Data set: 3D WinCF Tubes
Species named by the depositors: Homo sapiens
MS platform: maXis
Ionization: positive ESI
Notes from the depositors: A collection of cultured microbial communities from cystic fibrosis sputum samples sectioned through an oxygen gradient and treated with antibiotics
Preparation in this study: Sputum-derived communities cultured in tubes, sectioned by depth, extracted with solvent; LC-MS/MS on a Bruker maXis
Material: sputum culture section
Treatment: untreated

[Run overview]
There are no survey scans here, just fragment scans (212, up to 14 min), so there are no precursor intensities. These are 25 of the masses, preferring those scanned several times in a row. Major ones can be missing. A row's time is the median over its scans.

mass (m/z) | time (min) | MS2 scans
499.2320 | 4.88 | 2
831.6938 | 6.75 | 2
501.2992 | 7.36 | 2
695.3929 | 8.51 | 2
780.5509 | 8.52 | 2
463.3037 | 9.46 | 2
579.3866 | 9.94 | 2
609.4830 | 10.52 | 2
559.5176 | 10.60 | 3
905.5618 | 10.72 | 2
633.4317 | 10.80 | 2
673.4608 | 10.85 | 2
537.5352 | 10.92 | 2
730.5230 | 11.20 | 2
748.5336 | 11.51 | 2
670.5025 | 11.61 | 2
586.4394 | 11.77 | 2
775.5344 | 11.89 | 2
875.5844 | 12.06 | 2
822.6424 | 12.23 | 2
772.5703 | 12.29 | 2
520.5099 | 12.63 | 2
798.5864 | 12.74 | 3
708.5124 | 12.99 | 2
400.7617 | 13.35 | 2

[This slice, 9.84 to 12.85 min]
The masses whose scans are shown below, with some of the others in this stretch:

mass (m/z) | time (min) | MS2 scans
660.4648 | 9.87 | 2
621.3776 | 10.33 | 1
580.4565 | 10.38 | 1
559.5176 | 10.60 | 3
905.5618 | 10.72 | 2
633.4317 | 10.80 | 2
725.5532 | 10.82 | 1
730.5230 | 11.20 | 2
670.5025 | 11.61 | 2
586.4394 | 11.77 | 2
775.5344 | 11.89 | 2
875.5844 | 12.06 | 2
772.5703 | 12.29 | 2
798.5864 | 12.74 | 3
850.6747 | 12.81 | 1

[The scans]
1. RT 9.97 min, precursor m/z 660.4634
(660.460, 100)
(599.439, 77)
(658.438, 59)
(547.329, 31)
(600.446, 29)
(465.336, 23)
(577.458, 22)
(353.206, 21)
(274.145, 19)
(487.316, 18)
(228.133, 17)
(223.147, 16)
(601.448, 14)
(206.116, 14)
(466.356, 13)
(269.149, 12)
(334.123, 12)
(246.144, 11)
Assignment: Ranked ion formulas (unconfirmed): C35H67NO8P+ 0.08.

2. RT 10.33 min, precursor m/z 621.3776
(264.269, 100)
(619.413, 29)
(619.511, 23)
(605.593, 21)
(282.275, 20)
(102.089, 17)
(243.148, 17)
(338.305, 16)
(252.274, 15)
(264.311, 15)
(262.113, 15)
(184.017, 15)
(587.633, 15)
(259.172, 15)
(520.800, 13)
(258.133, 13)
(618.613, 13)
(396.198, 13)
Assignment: Best ion formula, uncertain: C33H58KO8+. Another ion of the same compound would help confirm this. Some main peaks are unassigned, so the spectrum may be mixed.

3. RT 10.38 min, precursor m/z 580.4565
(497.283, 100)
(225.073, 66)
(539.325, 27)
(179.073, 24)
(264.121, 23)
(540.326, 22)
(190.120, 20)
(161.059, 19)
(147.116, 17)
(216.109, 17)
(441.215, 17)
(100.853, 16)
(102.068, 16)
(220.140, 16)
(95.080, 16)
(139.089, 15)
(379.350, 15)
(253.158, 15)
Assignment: Best ion formula, uncertain: C34H62NO6+. Some main peaks are unassigned, so the spectrum may be mixed.

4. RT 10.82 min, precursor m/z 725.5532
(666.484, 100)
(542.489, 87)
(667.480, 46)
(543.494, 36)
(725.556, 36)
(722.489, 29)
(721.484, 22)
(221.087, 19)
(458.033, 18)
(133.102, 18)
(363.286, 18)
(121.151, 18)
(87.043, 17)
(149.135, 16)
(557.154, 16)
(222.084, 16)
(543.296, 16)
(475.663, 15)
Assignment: Best ion formula, uncertain: C39H79N2NaO6P+.
Annotated peaks:
  725.556 = precursor
  667.480 = C35H69N2NaO6P+
  666.484 = C36H70NNaO6P+
  222.084 = C6H18NNaO4P+
  133.102 = C10H13+
  87.043 = C4H7O2+

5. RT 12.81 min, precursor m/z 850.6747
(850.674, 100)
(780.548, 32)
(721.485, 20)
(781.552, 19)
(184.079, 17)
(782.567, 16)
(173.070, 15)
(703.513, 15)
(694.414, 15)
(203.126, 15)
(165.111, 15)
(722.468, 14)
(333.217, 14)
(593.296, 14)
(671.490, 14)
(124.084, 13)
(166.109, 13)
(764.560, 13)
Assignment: The ion is C48H93NNaO9+. Another ion of the same compound would help confirm this.

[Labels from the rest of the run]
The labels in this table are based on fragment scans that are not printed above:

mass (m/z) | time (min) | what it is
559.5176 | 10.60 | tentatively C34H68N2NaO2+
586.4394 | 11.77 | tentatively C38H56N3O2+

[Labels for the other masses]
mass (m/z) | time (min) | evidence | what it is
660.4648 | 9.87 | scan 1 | unlabelled
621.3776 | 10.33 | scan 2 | tentatively C33H58KO8+ (the spectrum may be mixed)
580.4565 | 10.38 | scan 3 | tentatively C34H62NO6+ (the spectrum may be mixed)
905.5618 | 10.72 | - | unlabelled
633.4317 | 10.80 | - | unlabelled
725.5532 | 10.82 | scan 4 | tentatively C39H79N2NaO6P+
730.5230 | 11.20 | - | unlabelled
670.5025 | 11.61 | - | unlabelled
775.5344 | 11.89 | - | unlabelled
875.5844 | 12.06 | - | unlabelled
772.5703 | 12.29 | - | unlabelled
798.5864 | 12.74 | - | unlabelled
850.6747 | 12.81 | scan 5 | probably C48H93NNaO9+